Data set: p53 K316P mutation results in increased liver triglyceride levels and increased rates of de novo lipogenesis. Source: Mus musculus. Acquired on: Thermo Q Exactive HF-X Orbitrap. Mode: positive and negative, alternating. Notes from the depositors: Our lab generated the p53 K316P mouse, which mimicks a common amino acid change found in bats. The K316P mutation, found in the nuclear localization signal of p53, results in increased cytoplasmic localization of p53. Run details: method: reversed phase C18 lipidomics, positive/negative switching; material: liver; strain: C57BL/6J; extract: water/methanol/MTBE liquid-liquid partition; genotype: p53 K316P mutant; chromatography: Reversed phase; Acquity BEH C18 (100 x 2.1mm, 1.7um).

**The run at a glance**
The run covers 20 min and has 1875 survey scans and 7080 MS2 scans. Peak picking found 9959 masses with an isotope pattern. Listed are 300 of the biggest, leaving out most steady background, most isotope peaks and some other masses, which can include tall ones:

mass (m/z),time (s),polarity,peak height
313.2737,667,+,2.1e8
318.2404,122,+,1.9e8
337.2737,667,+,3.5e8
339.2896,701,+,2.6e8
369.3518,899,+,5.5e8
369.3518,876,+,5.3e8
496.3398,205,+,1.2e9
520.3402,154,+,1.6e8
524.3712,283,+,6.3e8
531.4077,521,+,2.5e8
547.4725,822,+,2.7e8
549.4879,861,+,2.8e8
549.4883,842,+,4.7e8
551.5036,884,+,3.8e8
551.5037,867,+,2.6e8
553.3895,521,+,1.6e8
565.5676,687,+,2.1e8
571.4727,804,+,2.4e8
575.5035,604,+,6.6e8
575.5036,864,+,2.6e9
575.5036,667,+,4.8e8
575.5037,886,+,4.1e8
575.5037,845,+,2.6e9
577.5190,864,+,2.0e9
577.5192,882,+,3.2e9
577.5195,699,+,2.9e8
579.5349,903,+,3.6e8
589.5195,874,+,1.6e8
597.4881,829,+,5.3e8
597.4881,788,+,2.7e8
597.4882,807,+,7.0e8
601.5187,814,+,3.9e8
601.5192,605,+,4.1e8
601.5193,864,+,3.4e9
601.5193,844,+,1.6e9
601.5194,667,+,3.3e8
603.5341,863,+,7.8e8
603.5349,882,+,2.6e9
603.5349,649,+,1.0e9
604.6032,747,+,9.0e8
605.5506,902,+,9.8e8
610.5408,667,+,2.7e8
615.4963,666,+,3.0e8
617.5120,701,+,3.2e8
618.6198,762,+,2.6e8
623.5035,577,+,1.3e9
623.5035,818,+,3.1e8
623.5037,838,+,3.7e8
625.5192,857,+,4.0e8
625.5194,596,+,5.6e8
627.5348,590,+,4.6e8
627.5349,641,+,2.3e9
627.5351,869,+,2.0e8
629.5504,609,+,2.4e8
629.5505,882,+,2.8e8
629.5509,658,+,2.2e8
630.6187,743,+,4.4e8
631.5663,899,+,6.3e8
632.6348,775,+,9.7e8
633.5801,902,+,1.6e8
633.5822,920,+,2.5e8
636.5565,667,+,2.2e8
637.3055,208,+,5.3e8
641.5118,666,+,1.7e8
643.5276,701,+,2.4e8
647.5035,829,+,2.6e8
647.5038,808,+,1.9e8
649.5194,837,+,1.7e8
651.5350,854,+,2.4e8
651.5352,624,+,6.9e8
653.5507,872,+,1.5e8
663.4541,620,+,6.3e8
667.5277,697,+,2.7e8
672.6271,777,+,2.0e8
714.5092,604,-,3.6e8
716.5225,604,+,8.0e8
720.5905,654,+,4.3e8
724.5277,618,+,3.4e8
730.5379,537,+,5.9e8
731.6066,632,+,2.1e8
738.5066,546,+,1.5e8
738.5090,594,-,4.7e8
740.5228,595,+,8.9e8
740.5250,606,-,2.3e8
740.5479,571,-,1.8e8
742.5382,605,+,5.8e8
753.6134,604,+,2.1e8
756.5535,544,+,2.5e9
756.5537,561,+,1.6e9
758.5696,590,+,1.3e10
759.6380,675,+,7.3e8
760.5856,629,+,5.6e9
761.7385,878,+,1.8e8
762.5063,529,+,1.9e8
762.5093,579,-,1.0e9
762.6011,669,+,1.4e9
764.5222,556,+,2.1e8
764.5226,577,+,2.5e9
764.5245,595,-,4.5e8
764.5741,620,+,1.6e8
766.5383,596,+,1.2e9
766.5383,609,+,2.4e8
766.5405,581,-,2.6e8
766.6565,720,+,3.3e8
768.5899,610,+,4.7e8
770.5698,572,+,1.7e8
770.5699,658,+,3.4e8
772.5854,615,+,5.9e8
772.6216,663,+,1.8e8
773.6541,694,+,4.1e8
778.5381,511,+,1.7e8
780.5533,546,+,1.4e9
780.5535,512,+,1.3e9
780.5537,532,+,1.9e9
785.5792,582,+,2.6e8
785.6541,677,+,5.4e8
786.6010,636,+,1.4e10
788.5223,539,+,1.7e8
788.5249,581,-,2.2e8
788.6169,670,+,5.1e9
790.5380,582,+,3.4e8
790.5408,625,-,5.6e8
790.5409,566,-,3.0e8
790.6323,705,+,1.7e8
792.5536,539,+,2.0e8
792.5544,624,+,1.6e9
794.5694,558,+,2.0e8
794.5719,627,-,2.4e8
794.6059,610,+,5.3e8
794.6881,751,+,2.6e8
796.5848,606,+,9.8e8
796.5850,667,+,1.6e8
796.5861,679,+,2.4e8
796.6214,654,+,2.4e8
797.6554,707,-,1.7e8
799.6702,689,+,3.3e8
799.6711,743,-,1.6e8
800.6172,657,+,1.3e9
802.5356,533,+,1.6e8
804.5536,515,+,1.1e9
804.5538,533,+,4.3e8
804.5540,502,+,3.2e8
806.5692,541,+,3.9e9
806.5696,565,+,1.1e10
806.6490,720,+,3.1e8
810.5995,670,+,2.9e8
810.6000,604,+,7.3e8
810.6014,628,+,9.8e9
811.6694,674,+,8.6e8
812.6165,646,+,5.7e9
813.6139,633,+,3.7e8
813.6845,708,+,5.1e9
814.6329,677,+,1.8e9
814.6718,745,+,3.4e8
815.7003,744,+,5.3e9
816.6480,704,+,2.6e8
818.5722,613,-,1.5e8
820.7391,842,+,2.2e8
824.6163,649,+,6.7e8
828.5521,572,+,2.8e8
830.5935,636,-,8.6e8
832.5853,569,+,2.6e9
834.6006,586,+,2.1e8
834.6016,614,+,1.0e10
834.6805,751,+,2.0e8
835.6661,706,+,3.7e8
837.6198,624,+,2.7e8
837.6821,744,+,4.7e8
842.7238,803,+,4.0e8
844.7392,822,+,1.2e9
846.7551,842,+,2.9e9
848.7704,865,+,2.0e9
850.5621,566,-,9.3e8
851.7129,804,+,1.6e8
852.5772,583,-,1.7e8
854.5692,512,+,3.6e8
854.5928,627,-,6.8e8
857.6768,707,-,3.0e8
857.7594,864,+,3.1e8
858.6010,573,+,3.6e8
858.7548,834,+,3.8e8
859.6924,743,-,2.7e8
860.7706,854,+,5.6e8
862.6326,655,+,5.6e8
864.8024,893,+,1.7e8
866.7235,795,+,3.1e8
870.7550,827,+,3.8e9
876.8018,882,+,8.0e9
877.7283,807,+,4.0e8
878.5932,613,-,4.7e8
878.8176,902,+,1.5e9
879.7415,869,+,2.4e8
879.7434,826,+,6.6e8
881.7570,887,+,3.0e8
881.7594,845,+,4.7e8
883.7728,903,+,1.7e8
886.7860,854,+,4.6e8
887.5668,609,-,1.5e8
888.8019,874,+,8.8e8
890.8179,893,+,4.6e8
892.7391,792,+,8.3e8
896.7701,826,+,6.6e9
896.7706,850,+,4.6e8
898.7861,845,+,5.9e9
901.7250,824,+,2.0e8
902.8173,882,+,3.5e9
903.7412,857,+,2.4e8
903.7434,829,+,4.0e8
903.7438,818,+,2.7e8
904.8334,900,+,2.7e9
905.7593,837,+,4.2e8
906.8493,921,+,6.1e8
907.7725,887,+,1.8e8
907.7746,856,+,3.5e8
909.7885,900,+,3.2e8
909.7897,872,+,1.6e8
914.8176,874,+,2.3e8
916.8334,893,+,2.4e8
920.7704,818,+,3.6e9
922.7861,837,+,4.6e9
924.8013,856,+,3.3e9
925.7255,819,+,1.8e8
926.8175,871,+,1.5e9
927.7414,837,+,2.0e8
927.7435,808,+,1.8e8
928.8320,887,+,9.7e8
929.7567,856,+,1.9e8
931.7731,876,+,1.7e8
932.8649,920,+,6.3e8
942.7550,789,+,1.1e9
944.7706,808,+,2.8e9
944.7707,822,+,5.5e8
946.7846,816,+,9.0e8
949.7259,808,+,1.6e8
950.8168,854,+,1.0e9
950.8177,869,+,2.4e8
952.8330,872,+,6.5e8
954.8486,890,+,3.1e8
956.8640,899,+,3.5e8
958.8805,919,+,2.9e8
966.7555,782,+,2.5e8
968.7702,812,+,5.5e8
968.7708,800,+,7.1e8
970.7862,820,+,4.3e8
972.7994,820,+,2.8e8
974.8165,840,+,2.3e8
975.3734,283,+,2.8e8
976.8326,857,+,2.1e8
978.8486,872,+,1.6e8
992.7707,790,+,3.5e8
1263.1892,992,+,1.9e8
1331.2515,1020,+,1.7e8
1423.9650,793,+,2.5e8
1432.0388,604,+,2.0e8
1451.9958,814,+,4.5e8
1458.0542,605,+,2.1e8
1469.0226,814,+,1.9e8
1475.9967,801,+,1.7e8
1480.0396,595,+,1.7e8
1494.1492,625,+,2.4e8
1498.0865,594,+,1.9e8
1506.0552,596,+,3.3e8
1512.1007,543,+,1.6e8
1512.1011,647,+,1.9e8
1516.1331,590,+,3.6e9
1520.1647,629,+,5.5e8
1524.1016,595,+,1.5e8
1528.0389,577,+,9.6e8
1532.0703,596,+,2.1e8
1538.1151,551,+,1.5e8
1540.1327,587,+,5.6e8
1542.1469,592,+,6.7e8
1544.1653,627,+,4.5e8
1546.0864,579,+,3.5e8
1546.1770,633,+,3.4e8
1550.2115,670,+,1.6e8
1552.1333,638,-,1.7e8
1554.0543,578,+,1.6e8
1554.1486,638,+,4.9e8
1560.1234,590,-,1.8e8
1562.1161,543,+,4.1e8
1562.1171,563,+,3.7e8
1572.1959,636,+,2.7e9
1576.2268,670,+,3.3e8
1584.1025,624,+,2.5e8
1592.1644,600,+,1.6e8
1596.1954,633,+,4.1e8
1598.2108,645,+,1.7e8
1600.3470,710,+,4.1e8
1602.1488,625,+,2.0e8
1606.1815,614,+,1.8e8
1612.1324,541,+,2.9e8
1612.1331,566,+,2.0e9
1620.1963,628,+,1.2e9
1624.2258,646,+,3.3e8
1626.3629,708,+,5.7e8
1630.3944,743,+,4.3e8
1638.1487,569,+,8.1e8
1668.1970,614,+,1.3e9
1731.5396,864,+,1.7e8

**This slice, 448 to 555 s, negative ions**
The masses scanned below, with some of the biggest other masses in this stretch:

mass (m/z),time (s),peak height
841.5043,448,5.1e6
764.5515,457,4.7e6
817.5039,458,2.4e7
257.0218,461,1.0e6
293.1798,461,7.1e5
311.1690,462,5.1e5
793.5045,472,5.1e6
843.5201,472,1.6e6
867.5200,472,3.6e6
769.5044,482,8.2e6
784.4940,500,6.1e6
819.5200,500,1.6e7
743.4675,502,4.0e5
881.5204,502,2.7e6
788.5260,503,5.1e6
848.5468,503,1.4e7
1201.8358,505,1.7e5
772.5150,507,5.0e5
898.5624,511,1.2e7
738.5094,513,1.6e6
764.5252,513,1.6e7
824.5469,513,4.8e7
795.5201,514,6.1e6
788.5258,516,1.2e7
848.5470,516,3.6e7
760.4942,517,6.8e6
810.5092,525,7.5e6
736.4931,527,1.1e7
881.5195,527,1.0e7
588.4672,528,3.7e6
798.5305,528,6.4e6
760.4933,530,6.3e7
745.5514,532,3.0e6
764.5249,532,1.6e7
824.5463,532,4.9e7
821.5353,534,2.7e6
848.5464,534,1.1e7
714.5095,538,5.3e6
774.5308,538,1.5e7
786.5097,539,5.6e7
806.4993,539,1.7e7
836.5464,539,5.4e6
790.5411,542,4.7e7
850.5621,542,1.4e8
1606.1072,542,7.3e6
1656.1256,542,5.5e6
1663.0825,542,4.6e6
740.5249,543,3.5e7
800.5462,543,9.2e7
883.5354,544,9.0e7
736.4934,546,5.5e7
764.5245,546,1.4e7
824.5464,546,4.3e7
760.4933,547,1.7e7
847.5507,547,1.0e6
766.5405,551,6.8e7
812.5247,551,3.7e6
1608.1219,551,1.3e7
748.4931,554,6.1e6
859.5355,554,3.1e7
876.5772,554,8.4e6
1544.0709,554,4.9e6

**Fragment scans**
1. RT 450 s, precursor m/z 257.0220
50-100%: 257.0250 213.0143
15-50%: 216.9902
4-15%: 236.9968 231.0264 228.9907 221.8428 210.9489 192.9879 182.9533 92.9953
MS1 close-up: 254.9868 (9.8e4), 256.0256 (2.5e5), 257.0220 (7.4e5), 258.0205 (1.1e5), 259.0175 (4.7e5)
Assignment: Likely nickel adduct ion: NiC6H16N2O3Cl-. This scan alone may not settle the call.

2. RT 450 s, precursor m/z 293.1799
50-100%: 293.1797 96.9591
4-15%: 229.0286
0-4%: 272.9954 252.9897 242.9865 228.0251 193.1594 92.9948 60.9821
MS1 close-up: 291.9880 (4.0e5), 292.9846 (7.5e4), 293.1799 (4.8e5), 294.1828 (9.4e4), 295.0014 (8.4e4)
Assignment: Likely formula C14H30O4S ([M-H]-, ion C14H29O4S-).

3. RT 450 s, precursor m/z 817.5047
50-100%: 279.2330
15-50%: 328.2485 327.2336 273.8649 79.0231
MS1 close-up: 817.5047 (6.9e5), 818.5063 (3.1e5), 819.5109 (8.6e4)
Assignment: Ion formula probably C46H74O10P-.
Fragment ions:
- 279.2330: C18H31O2-
- 327.2336: C22H31O2-

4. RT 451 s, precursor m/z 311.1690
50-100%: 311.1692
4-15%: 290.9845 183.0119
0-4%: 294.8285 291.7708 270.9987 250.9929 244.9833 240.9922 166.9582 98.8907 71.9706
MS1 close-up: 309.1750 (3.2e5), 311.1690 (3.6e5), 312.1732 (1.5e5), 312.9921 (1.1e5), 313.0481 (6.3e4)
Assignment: Likely formula C17H28O3S ([M-H]-, ion C17H27O3S-).

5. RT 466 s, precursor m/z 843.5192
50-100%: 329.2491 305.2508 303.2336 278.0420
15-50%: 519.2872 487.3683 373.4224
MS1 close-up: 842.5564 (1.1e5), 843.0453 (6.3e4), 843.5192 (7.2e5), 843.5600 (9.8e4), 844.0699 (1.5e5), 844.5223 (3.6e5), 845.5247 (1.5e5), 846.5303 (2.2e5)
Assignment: Likely formula C48H77O10P ([M-H]-, ion C48H76O10P-). Class: Glycerophospholipids.
Fragment ions:
- 303.2336: C20H31O2-
- 305.2508: C20H33O2-
- 329.2491: C22H33O2-

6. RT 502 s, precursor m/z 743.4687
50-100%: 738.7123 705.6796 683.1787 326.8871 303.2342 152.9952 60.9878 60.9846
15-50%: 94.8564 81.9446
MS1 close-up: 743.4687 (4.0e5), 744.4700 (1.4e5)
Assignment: phosphatidic acid; PA 20:4_20:4; C43H69O8P; [M-H]-. Chain lengths come from the fragments; sn-positions and double-bond positions are open.
Fragment ions:
- 303.2342: C20H31O2-

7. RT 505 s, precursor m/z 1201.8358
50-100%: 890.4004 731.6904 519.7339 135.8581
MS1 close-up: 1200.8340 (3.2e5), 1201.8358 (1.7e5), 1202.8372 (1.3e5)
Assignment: Ion formula probably C62H110N11O12-. The selected precursor is its M+1 isotope peak.

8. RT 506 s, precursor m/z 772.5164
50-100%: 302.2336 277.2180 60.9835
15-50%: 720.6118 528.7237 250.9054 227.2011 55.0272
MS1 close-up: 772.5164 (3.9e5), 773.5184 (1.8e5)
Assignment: Ion formula probably C41H75NO10P-.

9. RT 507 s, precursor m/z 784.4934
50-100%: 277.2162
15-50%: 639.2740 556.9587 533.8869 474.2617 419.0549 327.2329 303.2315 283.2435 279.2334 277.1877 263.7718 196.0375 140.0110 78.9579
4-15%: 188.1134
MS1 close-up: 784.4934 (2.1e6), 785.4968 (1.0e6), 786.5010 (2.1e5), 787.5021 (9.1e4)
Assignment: The fragments point to phosphatidylethanolamine: PE 18:3_22:6, C45H72NO8P, [M-H]-. Double-bond positions are not determined.
Fragment ions:
- 196.0375: C9H8O5-•
- 279.2334: C18H31O2-
- 283.2435: C21H31-

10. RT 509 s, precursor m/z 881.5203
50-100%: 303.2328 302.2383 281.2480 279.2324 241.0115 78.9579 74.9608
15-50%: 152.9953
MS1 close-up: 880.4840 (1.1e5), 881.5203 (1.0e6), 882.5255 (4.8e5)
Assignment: phosphatidylinositol; PI 18:2_20:4; C47H79O13P; [M-H]-.
Fragment ions:
- 303.2328: C20H31O2-

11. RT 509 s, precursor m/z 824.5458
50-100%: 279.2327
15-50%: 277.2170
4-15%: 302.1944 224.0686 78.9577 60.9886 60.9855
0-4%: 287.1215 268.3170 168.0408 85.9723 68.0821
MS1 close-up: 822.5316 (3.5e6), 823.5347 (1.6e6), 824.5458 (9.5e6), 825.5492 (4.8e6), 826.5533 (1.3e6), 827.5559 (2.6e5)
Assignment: Likely formula C44H78NO8P ([M+HCOO]-, ion C45H79NO10P-). Class: Glycerophospholipids.
Fragment ions:
- 279.2327: C18H31O2-

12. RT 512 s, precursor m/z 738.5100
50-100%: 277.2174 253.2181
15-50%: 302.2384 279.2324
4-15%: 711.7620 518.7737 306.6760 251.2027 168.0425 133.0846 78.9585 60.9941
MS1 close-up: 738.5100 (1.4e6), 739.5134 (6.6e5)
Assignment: Likely formula C41H74NO8P ([M-H]-, ion C41H73NO8P-). Class: Glycerophospholipids.
Fragment ions:
- 60.9941: CHO3-
- 78.9585: O3P-
- 251.2027: C16H27O2-
- 253.2181: C16H29O2-
- 277.2174: C18H29O2-
Possible structures for C41H74NO8P [M-H]- (probability):
- CCC=CCC=CCC=CCCCCCCCC(=O)OC(COC(=O)CCCCCCCC=CCCCCCC)COP(=O)(O)OCCN(C)C, p=23%
- CCC=CCC=CCC=CCCCCCCCC(=O)OCC(COP(=O)(O)OCCN(C)C)OC(=O)CCCCCCCC=CCCCCCC, p=16%
- something else, p=61%

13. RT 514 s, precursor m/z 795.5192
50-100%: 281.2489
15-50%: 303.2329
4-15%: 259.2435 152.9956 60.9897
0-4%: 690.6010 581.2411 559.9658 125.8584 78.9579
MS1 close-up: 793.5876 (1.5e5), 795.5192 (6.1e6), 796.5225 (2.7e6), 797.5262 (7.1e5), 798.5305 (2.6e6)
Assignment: [M-H]- of PG 18:1_20:4, C44H77O10P (rule-based lipid annotation). Double-bond positions are not determined.
Fragment ions:
- 152.9956: C3H6O5P-
- 259.2435: C19H31-
- 281.2489: C18H33O2-
- 303.2329: C20H31O2-

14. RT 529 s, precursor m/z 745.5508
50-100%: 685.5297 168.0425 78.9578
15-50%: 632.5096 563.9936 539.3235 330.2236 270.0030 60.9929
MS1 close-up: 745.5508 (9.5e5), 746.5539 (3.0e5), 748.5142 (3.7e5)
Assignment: Lipid: SM 34:2;O2 (C39H77N2O6P, [M+HCOO]-).
Fragment ions:
- 60.9929: CHO3-
- 168.0425: C8H8O4-•
- 330.2236: C24H28N-
- 632.5096: C38H69N2O3P-•
- 685.5297: C38H74N2O6P- loss of C2H4O2

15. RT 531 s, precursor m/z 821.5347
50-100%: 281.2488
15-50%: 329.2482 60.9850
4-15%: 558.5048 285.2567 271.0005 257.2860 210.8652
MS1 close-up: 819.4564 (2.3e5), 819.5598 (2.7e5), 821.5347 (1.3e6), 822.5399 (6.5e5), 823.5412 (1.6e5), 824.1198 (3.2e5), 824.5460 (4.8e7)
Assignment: Ion formula C46H78O10P-; adduct and structure open. Class: Glycerophospholipids.
Fragment ions:
- 257.2860: C17H37O-
- 281.2488: C18H33O2-

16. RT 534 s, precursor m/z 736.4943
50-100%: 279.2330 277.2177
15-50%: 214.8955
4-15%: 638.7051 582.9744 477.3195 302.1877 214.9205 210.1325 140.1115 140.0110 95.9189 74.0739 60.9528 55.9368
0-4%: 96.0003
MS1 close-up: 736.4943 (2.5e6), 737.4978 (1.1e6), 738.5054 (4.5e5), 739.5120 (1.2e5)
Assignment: PE 18:2_18:3, C41H72NO8P, [M-H]-; phosphatidylethanolamine by its class-specific fragments. Chain lengths come from the fragments; sn-positions and double-bond positions are open.
Fragment ions:
- 277.2177: C18H29O2-
- 279.2330: C18H31O2-

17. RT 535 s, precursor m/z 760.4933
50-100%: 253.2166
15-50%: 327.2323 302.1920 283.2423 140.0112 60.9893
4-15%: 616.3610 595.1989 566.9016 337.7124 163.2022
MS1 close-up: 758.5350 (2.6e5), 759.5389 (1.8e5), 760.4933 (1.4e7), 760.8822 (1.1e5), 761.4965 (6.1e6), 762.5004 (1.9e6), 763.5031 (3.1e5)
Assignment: PE 16:1_22:6, C43H72NO8P, [M-H]-; phosphatidylethanolamine by its class-specific fragments.
Fragment ions:
- 140.0112: C6H4O4-•
- 302.1920: C22H24N-
- 327.2323: C15H36O5P-

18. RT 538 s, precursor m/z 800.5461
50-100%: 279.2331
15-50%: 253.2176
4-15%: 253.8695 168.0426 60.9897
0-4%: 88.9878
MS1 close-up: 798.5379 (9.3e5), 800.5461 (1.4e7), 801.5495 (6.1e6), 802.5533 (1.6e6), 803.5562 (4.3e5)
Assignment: Likely formula C42H78NO8P ([M+HCOO]-, ion C43H79NO10P-). Class: Glycerophospholipids.
Fragment ions:
- 253.2176: C16H29O2-
- 279.2331: C18H31O2-

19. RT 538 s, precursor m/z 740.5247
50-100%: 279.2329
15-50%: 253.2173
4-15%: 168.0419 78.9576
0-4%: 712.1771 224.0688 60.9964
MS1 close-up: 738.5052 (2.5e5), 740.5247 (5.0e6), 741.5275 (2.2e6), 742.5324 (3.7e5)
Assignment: Likely formula C41H76NO8P ([M-H]-, ion C41H75NO8P-). Class: Glycerophospholipids.
Fragment ions:
- 253.2173: C16H29O2-
- 279.2329: C18H31O2-

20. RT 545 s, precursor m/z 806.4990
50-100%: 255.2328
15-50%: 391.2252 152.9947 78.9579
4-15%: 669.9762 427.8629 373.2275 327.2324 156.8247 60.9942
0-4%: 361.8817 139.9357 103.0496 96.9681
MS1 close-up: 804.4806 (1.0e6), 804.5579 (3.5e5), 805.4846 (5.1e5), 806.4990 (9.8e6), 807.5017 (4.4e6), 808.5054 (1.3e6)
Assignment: Ion formula C44H73NO10P-; adduct and structure open. Class: Glycerophospholipids. This ion alone may not settle the call.
Fragment ions:
- 60.9942: CHO3-
- 255.2328: C16H31O2-
- 327.2324: C15H36O5P-
- 391.2252: C19H36O6P-

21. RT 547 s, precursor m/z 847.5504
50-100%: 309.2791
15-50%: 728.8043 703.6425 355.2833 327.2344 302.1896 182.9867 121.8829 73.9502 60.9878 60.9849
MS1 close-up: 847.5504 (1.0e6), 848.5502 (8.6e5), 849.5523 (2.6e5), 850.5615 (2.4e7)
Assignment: Ion formula probably C48H80O10P-.

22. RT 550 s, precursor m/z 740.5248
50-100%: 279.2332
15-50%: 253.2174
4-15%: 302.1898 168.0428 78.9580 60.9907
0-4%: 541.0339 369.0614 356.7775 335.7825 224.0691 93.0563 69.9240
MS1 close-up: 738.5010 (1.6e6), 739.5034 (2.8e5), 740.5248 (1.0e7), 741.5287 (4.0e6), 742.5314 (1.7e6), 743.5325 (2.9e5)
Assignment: Likely formula C41H76NO8P ([M-H]-, ion C41H75NO8P-). Class: Glycerophospholipids.
Fragment ions:
- 168.0428: C4H11NO4P-
- 253.2174: C16H29O2-
- 279.2332: C18H31O2-
- 302.1898: C15H29NO3P-

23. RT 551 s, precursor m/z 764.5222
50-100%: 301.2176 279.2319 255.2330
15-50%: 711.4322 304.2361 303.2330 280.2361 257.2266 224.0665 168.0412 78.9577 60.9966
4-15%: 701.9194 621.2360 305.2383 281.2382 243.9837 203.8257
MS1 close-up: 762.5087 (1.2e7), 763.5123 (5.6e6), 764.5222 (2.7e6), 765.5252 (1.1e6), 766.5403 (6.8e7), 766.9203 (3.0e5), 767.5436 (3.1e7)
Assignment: Ion formula probably C43H75NO8P-. This ion alone may not settle the call.

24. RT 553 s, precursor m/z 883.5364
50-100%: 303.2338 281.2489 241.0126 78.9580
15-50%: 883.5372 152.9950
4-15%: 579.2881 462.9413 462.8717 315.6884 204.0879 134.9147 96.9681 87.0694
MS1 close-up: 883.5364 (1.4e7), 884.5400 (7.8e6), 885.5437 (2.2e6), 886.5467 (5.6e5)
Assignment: Level 3: PI 18:1_20:4 | C47H81O13P | [M-H]-.
Fragment ions:
- 241.0126: C6H10O8P-
- 281.2489: C18H33O2-
- 303.2338: C20H31O2-
- 883.5372: precursor

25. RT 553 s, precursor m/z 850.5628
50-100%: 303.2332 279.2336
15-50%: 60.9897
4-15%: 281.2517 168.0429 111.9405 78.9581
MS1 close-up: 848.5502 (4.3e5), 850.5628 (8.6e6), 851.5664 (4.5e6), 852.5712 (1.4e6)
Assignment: Likely formula C46H80NO8P ([M+HCOO]-, ion C47H81NO10P-). Class: Glycerophospholipids.
Fragment ions:
- 168.0429: C4H11NO4P-
- 279.2336: C18H31O2-
- 303.2332: C20H31O2-

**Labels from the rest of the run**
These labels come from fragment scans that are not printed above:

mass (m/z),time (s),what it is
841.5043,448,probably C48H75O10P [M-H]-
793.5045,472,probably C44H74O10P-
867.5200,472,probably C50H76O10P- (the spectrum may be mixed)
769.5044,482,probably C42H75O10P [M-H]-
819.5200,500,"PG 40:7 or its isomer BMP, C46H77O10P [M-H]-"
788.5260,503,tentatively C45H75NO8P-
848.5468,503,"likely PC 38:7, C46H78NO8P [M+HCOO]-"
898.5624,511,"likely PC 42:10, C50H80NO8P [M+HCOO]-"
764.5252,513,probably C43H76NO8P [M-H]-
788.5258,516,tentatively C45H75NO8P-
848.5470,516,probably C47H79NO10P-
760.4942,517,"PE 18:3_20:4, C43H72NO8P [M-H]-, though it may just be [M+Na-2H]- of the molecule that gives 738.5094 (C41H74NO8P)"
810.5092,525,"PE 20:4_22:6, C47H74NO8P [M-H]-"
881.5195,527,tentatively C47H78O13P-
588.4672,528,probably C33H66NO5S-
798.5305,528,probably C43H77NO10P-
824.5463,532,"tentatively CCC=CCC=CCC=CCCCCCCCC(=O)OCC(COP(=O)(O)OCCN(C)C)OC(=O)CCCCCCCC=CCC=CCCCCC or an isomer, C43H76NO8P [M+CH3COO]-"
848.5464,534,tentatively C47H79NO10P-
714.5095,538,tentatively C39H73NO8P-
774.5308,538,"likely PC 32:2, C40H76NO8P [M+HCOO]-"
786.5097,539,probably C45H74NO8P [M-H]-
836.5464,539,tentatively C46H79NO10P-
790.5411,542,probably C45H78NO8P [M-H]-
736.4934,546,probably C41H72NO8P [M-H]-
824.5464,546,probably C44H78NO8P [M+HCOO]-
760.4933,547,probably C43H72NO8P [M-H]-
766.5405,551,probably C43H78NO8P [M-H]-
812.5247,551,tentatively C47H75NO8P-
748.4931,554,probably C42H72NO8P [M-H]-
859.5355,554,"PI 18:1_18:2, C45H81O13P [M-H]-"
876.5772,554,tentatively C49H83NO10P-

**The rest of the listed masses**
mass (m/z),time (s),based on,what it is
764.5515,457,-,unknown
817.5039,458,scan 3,tentatively C46H74O10P-
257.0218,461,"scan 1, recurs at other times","probably a nickel adduct ion (perhaps background, or a peak's tail)"
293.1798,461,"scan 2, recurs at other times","probably C14H30O4S [M-H]- (perhaps background, or a peak's tail)"
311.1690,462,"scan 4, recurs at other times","probably C17H28O3S [M-H]- (perhaps background, or a peak's tail)"
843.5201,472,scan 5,probably C48H77O10P [M-H]-
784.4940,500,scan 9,"PE 18:3_22:6, C45H72NO8P [M-H]-"
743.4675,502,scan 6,"PA 20:4_20:4, C43H69O8P [M-H]-"
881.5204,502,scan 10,"PI 18:2_20:4, C47H79O13P [M-H]-"
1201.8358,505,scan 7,perhaps an isotope peak of C62H110N11O12-
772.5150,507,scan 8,tentatively C41H75NO10P-
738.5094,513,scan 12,probably C41H74NO8P [M-H]-
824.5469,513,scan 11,probably C44H78NO8P [M+HCOO]-
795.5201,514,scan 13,"PG 18:1_20:4 or its isomer BMP, C44H77O10P [M-H]-"
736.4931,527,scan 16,"PE 18:2_18:3, C41H72NO8P [M-H]-"
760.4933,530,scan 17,"PE 16:1_22:6, C43H72NO8P [M-H]-"
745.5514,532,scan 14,"SM 34:2;O2, C39H77N2O6P [M+HCOO]-"
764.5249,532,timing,probably [M-H]- of the molecule that gives 824.5463 (C43H76NO8P)
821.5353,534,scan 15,C46H78O10P-
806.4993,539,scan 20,probably C44H73NO10P-
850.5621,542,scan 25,probably C46H80NO8P [M+HCOO]-
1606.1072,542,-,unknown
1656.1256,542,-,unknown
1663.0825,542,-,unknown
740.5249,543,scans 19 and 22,probably C41H76NO8P [M-H]-
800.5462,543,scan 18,probably C42H78NO8P [M+HCOO]-
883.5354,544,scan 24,"PI 18:1_20:4, C47H81O13P [M-H]-"
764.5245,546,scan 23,tentatively C43H75NO8P-
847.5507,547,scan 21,tentatively C48H80O10P-
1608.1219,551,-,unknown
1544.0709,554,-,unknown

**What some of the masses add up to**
- At 532 s, 2 masses probably come from one molecule, tentatively CCC=CCC=CCC=CCCCCCCCC(=O)OCC(COP(=O)(O)OCCN(C)C)OC(=O)CCCCCCCC=CCC=CCCCCC or an isomer (C43H76NO8P): 824.5463 [M+CH3COO]- and 764.5249 [M-H]-.